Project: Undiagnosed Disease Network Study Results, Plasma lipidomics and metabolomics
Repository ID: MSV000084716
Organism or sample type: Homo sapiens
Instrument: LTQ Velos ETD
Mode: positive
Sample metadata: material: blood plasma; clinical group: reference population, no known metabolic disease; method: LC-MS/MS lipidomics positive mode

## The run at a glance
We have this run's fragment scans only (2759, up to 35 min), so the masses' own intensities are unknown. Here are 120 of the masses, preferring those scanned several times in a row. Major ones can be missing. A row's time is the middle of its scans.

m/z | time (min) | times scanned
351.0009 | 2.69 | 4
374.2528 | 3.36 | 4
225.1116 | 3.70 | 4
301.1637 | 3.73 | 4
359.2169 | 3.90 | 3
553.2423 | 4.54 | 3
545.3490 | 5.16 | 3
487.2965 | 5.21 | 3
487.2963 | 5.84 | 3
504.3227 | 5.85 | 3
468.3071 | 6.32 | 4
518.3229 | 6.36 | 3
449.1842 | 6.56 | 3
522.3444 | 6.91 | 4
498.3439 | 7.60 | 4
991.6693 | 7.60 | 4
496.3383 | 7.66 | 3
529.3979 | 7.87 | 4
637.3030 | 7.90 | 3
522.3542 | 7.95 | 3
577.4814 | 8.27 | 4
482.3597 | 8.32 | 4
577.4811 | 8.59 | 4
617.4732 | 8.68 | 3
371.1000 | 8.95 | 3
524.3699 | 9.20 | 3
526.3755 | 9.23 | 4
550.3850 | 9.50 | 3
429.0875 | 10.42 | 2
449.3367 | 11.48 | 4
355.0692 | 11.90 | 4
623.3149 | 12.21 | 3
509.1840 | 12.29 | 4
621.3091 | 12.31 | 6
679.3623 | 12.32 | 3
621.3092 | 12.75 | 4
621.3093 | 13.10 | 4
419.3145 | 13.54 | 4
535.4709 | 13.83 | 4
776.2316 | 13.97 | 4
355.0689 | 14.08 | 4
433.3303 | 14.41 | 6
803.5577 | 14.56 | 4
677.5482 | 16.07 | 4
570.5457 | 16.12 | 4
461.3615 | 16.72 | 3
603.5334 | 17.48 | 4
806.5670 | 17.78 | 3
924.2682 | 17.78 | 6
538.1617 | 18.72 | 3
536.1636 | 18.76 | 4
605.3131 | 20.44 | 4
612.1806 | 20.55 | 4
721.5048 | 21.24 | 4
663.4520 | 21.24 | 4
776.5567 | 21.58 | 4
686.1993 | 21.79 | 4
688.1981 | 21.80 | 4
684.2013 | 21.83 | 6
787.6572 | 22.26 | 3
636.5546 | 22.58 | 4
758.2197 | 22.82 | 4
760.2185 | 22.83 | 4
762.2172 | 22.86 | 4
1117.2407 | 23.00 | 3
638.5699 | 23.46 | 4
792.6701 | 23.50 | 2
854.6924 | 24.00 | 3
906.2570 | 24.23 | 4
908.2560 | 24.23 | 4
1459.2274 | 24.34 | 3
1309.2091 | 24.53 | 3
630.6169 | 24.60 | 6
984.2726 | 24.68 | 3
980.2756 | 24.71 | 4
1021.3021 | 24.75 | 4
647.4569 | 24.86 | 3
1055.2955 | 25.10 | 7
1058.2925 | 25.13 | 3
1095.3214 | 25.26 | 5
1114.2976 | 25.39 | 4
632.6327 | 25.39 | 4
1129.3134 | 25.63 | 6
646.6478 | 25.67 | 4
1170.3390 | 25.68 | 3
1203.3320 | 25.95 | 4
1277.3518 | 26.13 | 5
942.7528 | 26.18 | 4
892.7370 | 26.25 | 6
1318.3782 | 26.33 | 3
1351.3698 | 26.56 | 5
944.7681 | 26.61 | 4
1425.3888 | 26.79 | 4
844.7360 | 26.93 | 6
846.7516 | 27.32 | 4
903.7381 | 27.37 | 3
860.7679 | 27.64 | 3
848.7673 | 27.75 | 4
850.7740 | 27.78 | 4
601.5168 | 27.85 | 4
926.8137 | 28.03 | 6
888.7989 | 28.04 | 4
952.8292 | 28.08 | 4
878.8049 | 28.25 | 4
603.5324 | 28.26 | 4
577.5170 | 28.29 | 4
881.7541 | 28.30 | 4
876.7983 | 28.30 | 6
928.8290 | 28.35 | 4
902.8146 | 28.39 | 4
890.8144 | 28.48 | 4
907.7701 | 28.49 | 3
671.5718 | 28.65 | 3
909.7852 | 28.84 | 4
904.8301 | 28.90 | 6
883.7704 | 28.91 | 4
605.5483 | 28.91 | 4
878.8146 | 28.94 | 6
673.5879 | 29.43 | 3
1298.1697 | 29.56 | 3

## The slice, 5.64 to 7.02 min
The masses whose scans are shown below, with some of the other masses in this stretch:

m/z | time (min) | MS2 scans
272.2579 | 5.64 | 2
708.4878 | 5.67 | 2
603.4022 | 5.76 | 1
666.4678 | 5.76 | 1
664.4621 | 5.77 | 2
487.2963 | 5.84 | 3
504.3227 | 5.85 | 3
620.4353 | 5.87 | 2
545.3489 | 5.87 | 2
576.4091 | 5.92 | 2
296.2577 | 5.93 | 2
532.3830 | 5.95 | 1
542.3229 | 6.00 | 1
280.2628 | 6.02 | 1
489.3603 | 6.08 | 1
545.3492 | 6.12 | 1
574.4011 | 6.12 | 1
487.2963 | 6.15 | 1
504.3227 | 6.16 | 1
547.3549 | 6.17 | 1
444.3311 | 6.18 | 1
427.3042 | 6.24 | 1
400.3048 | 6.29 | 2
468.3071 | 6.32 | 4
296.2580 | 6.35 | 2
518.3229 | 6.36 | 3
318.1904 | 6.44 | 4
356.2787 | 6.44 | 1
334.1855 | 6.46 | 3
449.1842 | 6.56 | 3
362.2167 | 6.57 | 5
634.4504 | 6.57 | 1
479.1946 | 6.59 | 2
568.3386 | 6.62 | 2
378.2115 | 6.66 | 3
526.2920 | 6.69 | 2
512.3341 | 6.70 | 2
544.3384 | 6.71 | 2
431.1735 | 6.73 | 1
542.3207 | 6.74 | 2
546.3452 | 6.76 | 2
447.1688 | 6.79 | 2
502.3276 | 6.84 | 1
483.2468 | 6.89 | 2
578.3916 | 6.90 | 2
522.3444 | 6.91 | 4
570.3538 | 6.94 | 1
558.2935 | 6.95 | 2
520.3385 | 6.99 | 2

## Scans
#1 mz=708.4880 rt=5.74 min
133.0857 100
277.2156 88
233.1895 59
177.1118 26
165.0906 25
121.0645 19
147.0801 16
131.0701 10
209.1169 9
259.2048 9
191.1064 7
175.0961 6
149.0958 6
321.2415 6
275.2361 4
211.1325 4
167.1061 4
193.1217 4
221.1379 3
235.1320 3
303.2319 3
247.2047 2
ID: Likely formula C36H66O12 ([M+NH4]+, ion C36H70NO12+). Confidence 0.90.
Structure candidates for C36H66O12 [M+NH4]+, most likely first: Octoxynol-11, CC(C)(C)CC(C)(C)c1ccc(OCCOCCOCCOCCOCCOCCOCCOCCOCCOCCOCCO)cc1 (44%) | CCCCCCCCc1ccc(OCCOCCOCCOCCOCCOCCOCCOCCOCCOCCOCCO)cc1 (20%) | not listed (36%)
Peak formulas, by exact mass: 121.0645 C8H9O+ | 131.0701 C6H11O3+ | 133.0857 C6H13O3+ | 147.0801 C10H11O+ | 149.0958 C10H13O+ | 165.0906 C10H13O2+ | 175.0961 C8H15O4+ | 177.1118 C8H17O4+ | 191.1064 C12H15O2+ | 209.1169 C12H17O3+ | 211.1325 C12H19O3+ | 233.1895 C16H25O+ | 259.2048 C18H27O+ | 275.2361 C19H31O+ | 277.2156 C18H29O2+ | 321.2415 C20H33O3+

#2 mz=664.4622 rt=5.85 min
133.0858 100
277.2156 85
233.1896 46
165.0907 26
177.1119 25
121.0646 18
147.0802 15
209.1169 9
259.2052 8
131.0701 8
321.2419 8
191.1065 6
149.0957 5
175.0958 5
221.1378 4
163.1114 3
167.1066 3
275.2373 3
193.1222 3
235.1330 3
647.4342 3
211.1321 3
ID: Likely formula C34H62O11 ([M+NH4]+, ion C34H66NO11+). Confidence 0.97. Likely class: Benzene and substituted derivatives.
Structure candidates for C34H62O11 [M+NH4]+, most likely first: Oxtoxynol-10, CC(C)(C)CC(C)(C)c1ccc(OCCOCCOCCOCCOCCOCCOCCOCCOCCOCCO)cc1 (47%) | CCCCCCCCc1ccc(OCCOCCOCCOCCOCCOCCOCCOCCOCCOCCO)cc1 (9%) | CCCCCC(C)(C)c1ccc(OCCOCCOCCOCCOCCOCCOCCOCCOCCOCCO)cc1 (3%) | not listed (41%)
Peak formulas, by exact mass: 121.0646 C8H9O+ | 131.0701 C6H11O3+ | 133.0858 C6H13O3+ | 147.0802 C10H11O+ | 149.0957 C10H13O+ | 165.0907 C10H13O2+ | 175.0958 C8H15O4+ | 177.1119 C8H17O4+ | 191.1065 C12H15O2+ | 209.1169 C12H17O3+ | 221.1378 C10H21O5+ | 233.1896 C16H25O+ | 259.2052 C18H27O+ | 277.2156 C18H29O2+ | 321.2419 C20H33O3+

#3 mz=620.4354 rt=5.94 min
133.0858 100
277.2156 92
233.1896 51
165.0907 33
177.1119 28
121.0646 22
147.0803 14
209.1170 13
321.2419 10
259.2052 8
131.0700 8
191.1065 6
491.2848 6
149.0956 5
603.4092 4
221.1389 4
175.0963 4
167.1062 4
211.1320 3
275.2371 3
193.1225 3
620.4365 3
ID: Likely formula C32H58O10 ([M+NH4]+, ion C32H62NO10+). Confidence 1.00. Likely class: Benzene and substituted derivatives.
Structure candidates for C32H58O10 [M+NH4]+, most likely first: Igepal CA, CC(C)(C)CC(C)(C)c1ccc(OCCOCCOCCOCCOCCOCCOCCOCCOCCO)cc1 (44%) | CCCCCCCCc1ccc(OCCOCCOCCOCCOCCOCCOCCOCCOCCO)cc1 (14%) | not listed (42%)
Peak formulas, by exact mass: 121.0646 C8H9O+ | 131.0700 C6H11O3+ | 133.0858 C6H13O3+ | 147.0803 C10H11O+ | 149.0956 C10H13O+ | 165.0907 C10H13O2+ | 175.0963 C8H15O4+ | 177.1119 C8H17O4+ | 191.1065 C12H15O2+ | 209.1170 C12H17O3+ | 221.1389 C10H21O5+ | 233.1896 C16H25O+ | 259.2052 C18H27O+ | 277.2156 C18H29O2+ | 321.2419 C20H33O3+ | 491.2848 C24H43O10+ | 603.4092 C32H59O10+ (NH3 lost) | 620.4365 precursor

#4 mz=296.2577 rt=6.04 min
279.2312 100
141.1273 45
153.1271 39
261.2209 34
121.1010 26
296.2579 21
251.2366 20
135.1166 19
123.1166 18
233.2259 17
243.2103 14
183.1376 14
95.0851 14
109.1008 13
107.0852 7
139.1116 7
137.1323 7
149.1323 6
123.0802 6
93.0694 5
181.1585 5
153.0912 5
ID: Ion formula C18H34NO2+; adduct and structure open. Confidence 0.99.
Peak formulas, by exact mass: 93.0694 C7H9+ | 95.0851 C7H11+ | 107.0852 C8H11+ | 109.1008 C8H13+ | 121.1010 C9H13+ | 123.0802 C8H11O+ | 123.1166 C9H15+ | 135.1166 C10H15+ | 137.1323 C10H17+ | 139.1116 C9H15O+ | 141.1273 C9H17O+ | 149.1323 C11H17+ | 153.0912 C9H13O2+ | 153.1271 C10H17O+ | 181.1585 C12H21O+ | 183.1376 C11H19O2+ | 233.2259 C17H29+ (CH5NO2 lost) | 243.2103 C18H27+ (2 H2O + NH3 lost) | 251.2366 C17H31O+ (CH3NO lost) | 261.2209 C18H29O+ (H2O + NH3 lost) | 279.2312 C18H31O2+ (NH3 lost) | 296.2579 precursor

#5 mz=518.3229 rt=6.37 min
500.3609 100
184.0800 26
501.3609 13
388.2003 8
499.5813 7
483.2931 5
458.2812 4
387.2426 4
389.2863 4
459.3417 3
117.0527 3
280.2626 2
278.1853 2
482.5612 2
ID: Ion formula C26H49NO7P+; adduct and structure open. A better scan would help confirm this. Some main peaks are unassigned, so the spectrum may be mixed.

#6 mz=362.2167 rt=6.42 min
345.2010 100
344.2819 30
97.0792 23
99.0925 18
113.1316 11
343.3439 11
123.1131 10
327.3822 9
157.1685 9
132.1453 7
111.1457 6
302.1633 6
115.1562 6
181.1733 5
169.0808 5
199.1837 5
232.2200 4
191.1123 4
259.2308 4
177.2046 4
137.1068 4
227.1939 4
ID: Ion formula C17H32NO7+; adduct and structure open. A better scan would help confirm this.

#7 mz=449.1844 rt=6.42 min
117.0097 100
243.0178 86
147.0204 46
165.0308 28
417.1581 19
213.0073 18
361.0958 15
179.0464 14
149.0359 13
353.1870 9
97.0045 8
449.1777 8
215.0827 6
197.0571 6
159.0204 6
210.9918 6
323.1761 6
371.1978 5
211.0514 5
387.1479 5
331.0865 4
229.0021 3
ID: Ion formula probably C20H35O7P2+. Confidence 0.58.
Peak formulas, by exact mass: 97.0045 CH6O3P+ | 147.0204 C5H8O3P+ | 149.0359 C5H10O3P+ | 159.0204 C6H8O3P+ | 165.0308 C5H10O4P+ | 179.0464 C6H12O4P+ | 210.9918 C5H9O5P2+ | 211.0514 C10H12O3P+ | 213.0073 C5H11O5P2+ | 215.0827 C10H16O3P+ | 243.0178 C6H13O6P2+ | 323.1761 C18H28O3P+ | 331.0865 C14H21O5P2+ | 353.1870 C19H30O4P+ (CH5O3P lost) | 361.0958 C15H23O6P2+ (C5H12O lost) | 387.1479 C18H29O5P2+ (C2H6O2 lost) | 417.1581 C19H31O6P2+ (CH4O lost)

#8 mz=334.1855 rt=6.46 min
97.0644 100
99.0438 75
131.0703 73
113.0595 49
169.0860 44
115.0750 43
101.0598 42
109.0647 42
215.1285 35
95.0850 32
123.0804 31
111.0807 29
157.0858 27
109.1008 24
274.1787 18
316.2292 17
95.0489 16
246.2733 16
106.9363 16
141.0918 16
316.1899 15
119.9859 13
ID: Likely formula C15H24O7 ([M+NH4]+, ion C15H28NO7+). A better scan would help confirm this. Confidence 0.74.
Peak formulas, by exact mass: 95.0489 C6H7O+ | 95.0850 C7H11+ | 97.0644 C6H9O+ | 99.0438 C5H7O2+ | 101.0598 C5H9O2+ | 109.0647 C7H9O+ | 109.1008 C8H13+ | 111.0807 C7H11O+ | 113.0595 C6H9O2+ | 115.0750 C6H11O2+ | 123.0804 C8H11O+ | 131.0703 C6H11O3+ | 157.0858 C8H13O3+ | 169.0860 C9H13O3+

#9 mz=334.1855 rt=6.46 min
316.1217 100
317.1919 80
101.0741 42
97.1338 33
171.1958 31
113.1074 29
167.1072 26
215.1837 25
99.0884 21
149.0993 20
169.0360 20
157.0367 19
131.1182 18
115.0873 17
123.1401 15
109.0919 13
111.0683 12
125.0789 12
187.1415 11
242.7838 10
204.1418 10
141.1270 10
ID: Ion formula C15H28NO7+; adduct and structure open. A better scan would help confirm this. Some main peaks are unassigned, so the spectrum may be mixed.

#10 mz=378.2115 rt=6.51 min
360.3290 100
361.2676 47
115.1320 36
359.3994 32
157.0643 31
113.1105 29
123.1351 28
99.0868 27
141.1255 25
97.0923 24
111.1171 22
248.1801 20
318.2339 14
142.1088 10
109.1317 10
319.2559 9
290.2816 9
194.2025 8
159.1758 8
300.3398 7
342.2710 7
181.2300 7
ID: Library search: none. No formula scored well. Small ions: 142.1088 C5H12N5+, 111.1171 C8H15+.

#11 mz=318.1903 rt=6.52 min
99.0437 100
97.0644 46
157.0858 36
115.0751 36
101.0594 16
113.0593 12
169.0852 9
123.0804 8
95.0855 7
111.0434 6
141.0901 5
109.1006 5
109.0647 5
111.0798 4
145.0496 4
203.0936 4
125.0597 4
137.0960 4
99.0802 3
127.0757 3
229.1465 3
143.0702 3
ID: Likely formula C15H24O6 ([M+NH4]+, ion C15H28NO6+). Confidence 0.88.
Structure candidates for C15H24O6 [M+NH4]+, most likely first: CC=COC1C(C2COC(C)(C)O2)OC2OC(C)(C)OC21 (11%) | not listed (89%)
Peak formulas, by exact mass: 95.0855 C7H11+ | 97.0644 C6H9O+ | 99.0437 C5H7O2+ | 101.0594 C5H9O2+ | 109.0647 C7H9O+ | 109.1006 C8H13+ | 111.0434 C6H7O2+ | 111.0798 C7H11O+ | 113.0593 C6H9O2+ | 115.0751 C6H11O2+ | 123.0804 C8H11O+ | 125.0597 C7H9O2+ | 141.0901 C8H13O2+ | 145.0496 C6H9O4+ | 157.0858 C8H13O3+ | 169.0852 C9H13O3+

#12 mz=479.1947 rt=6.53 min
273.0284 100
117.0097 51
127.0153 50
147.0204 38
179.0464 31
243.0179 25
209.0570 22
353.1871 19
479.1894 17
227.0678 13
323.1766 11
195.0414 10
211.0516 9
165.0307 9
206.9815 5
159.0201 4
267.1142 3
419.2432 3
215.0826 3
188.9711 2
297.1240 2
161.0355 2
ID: Likely formula C21H36O8P2 ([M+H]+, ion C21H37O8P2+). Confidence 0.81.
Structure candidates for C21H36O8P2 [M+H]+, most likely first: COP(=O)(OC)OCC1(CO)COP(Oc2ccc(C(C)(C)C)cc2C(C)(C)C)OC1 (in silico) (13%) | not listed (87%)
Peak formulas, by exact mass: 127.0153 C2H8O4P+ | 147.0204 C5H8O3P+ | 159.0201 C6H8O3P+ | 165.0307 C5H10O4P+ | 179.0464 C6H12O4P+ | 195.0414 C6H12O5P+ | 206.9815 C2H9O7P2+ | 209.0570 C7H14O5P+ | 211.0516 C10H12O3P+ | 243.0179 C6H13O6P2+ | 273.0284 C7H15O7P2+ | 323.1766 C18H28O3P+ | 353.1871 C19H30O4P+ | 479.1894 precursor

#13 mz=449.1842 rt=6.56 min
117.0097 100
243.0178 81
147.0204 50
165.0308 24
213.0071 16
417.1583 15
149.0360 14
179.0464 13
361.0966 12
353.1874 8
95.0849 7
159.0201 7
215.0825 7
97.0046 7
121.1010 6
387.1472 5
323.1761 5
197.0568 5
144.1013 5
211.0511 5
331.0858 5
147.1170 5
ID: Ion formula probably C20H35O7P2+. Confidence 0.58.
Peak formulas, by exact mass: 95.0849 C7H11+ | 97.0046 CH6O3P+ | 121.1010 C9H13+ | 147.0204 C5H8O3P+ | 147.1170 C11H15+ | 149.0360 C5H10O3P+ | 159.0201 C6H8O3P+ | 165.0308 C5H10O4P+ | 179.0464 C6H12O4P+ | 211.0511 C10H12O3P+ | 213.0071 C5H11O5P2+ | 215.0825 C10H16O3P+ | 243.0178 C6H13O6P2+ | 323.1761 C18H28O3P+ | 331.0858 C14H21O5P2+ | 353.1874 C19H30O4P+ (CH5O3P lost) | 361.0966 C15H23O6P2+ (C5H12O lost) | 387.1472 C18H29O5P2+ (C2H6O2 lost) | 417.1583 C19H31O6P2+ (CH4O lost)

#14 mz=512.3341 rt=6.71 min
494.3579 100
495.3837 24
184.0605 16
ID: Ion formula C24H51NO8P+; adduct and structure open. A better scan would help confirm this. Some main peaks are unassigned, so the spectrum may be mixed.

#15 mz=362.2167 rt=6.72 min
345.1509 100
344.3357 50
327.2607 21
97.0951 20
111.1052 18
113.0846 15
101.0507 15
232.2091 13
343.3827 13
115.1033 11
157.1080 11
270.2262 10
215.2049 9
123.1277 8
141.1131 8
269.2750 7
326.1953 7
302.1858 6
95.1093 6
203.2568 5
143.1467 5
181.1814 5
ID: Ion formula C17H32NO7+; adduct and structure open. A better scan would help confirm this. Some main peaks are unassigned, so the spectrum may be mixed.

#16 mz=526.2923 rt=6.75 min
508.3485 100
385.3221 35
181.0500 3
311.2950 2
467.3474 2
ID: Ion formula probably C30H36N7O2+. A better scan would help confirm this. Some main peaks are unassigned, so the spectrum may be mixed.

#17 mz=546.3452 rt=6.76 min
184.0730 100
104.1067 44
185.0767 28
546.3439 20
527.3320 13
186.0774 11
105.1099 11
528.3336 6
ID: Ion formula probably C28H51NO7P+. What was isolated is the M+2 isotope of that ion. Confidence 0.63.

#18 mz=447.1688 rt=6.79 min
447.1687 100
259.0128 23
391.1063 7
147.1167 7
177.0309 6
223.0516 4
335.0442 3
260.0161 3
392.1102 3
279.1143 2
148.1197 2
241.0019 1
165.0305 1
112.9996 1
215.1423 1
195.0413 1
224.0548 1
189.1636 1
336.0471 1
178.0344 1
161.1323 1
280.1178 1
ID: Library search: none. No formula scored well. Losses from the precursor: C4H8 to 391.1063. Small ions: 147.1167 C11H15+.

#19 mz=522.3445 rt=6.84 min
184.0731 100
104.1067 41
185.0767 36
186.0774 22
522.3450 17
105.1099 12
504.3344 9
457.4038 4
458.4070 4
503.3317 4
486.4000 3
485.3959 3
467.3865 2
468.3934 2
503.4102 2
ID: Likely the lipid LPC 18:2 (C26H50NO7P, [M+H]+). What was isolated is the M+2 isotope of that ion. Confidence 0.73.

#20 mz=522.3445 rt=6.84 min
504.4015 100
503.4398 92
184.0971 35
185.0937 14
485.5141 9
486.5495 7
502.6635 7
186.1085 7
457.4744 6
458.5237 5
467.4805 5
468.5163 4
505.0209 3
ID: Ion formula probably C26H51NO7P+. What was isolated is the M+2 isotope of that ion.

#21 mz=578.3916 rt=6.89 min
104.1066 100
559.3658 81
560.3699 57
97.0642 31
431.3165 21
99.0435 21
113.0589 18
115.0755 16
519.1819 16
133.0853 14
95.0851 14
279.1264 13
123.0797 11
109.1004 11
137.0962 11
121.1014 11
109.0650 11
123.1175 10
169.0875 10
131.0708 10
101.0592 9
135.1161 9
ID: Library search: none. No formula scored well. Small ions: 137.0962 C9H13O+, 135.1161 C10H15+, 121.1014 C9H13+, 115.0755 C6H11O2+, 109.1004 C8H13+, 109.0650 C7H9O+, 104.1066 C5H14NO+, 101.0592 C5H9O2+, 95.0851 C7H11+. Possible markers: 104.1066 (choline).

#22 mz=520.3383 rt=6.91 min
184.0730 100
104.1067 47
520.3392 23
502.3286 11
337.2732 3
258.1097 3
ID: LPC 18:2, C26H50NO7P, [M+H]+; lysophosphatidylcholine by its class-specific fragments. Double-bond position and branching are not determined.
Peak formulas, by exact mass: 104.1067 C5H14NO+ | 184.0730 C5H15NO4P+ | 502.3286 C26H49NO6P+ (H2O lost) | 520.3392 precursor

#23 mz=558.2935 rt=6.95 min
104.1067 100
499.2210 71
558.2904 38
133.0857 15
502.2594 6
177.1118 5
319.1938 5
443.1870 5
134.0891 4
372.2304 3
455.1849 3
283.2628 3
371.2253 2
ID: Elutes with scan 22, and together they fit one molecule, C26H50NO7P, as [M+H]+ there and [M+K]+ here. Likely the lipid LPC 18:2 (C26H50NO7P, [M+K]+). This ion alone may not settle the call. Confidence 0.79.
Peak formulas, by exact mass: 104.1067 C5H14NO+ | 499.2210 C23H41KO7P+ (C3H9N lost) | 558.2904 precursor

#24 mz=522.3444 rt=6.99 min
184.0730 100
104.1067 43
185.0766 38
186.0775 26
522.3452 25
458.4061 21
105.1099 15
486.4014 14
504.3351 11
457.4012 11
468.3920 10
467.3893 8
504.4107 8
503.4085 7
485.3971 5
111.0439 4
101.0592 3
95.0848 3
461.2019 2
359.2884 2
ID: A weak lead: LPC 18:2, C26H50NO7P, [M+H]+. What was isolated is the M+2 isotope of that ion. Confidence 0.54.

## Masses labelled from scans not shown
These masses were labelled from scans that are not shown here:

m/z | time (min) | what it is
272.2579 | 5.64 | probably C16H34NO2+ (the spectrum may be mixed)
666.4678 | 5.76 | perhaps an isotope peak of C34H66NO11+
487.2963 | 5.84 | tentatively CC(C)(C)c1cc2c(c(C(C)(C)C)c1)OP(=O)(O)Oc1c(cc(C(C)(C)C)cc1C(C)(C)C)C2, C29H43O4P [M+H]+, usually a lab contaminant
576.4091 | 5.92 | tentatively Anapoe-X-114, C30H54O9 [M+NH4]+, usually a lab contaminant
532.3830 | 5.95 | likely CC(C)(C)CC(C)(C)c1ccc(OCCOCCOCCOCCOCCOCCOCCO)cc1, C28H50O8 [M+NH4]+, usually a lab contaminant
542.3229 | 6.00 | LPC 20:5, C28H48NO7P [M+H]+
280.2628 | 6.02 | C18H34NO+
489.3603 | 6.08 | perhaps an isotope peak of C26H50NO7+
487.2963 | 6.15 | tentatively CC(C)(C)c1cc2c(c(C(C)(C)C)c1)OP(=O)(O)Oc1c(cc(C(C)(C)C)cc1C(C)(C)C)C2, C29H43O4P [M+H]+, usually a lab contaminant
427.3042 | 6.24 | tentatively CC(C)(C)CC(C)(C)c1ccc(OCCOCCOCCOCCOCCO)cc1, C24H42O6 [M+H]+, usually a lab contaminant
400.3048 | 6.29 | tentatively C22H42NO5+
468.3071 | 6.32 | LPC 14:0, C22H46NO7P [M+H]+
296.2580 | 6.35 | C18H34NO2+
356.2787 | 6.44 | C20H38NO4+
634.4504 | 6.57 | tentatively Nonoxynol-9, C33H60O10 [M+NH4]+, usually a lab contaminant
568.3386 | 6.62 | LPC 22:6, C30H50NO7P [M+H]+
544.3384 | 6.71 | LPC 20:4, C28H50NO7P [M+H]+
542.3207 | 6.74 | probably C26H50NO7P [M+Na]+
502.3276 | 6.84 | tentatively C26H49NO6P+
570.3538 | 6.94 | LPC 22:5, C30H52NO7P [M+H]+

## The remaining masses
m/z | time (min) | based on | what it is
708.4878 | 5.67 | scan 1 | probably C36H66O12 [M+NH4]+, in a PEG-type series, so probably a contaminant
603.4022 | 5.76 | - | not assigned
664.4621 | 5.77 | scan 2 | probably C34H62O11 [M+NH4]+, in a PEG-type series, so probably a contaminant
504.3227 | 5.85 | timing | probably [M+NH4]+ of the molecule that gives 487.2963 (C29H43O4P), usually a lab contaminant
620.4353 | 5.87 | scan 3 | probably C32H58O10 [M+NH4]+, in a PEG-type series, so probably a contaminant
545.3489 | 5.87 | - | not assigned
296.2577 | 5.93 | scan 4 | C18H34NO2+
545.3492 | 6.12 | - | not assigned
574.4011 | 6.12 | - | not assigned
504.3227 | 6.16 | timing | probably [M+NH4]+ of the molecule that gives 487.2963 (C29H43O4P), usually a lab contaminant
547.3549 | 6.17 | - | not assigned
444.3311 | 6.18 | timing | probably [M+NH4]+ of the molecule that gives 427.3042 (tentatively CC(C)(C)CC(C)(C)c1ccc(OCCOCCOCCOCCOCCO)cc1), usually a lab contaminant
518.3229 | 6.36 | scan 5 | probably C26H49NO7P+ (the spectrum may be mixed)
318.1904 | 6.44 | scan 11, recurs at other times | probably C15H24O6 [M+NH4]+ (perhaps background, or a peak's tail)
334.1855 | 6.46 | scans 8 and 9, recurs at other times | probably C15H24O7 [M+NH4]+ (perhaps background, or a peak's tail)
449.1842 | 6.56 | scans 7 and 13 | tentatively C20H35O7P2+
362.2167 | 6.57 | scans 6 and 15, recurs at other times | probably C17H32NO7+ (perhaps background, or a peak's tail)
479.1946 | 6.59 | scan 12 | probably C21H36O8P2 [M+H]+
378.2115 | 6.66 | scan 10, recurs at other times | not assigned (perhaps background, or a peak's tail)
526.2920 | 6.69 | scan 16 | tentatively C30H36N7O2+ (the spectrum may be mixed)
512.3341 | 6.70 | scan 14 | probably C24H51NO8P+ (the spectrum may be mixed)
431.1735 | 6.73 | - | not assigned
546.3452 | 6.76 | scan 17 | perhaps an isotope peak of C28H51NO7P+
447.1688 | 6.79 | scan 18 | not assigned
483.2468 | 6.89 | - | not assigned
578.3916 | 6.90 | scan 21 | not assigned
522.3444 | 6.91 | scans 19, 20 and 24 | perhaps an isotope peak of C26H51NO7P+
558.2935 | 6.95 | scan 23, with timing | probably [M+K]+ of the molecule that gives 520.3385 (LPC 18:2)
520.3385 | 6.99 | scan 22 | LPC 18:2, C26H50NO7P [M+H]+

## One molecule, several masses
- At 5.84 min, 2 masses probably come from one molecule, tentatively CC(C)(C)c1cc2c(c(C(C)(C)C)c1)OP(=O)(O)Oc1c(cc(C(C)(C)C)cc1C(C)(C)C)C2 (C29H43O4P), usually a lab contaminant: 487.2963 [M+H]+ and 504.3227 [M+NH4]+.
- At 6.15 min, 2 masses probably come from one molecule, tentatively CC(C)(C)c1cc2c(c(C(C)(C)C)c1)OP(=O)(O)Oc1c(cc(C(C)(C)C)cc1C(C)(C)C)C2 (C29H43O4P), usually a lab contaminant: 487.2963 [M+H]+ and 504.3227 [M+NH4]+.
- At 6.24 min, 2 masses probably come from one molecule, tentatively CC(C)(C)CC(C)(C)c1ccc(OCCOCCOCCOCCOCCO)cc1 (C24H42O6), usually a lab contaminant: 427.3042 [M+H]+ and 444.3311 [M+NH4]+.
- At 6.99 min, 2 masses probably come from one molecule, LPC 18:2 (C26H50NO7P): 520.3385 [M+H]+ and 558.2935 [M+K]+.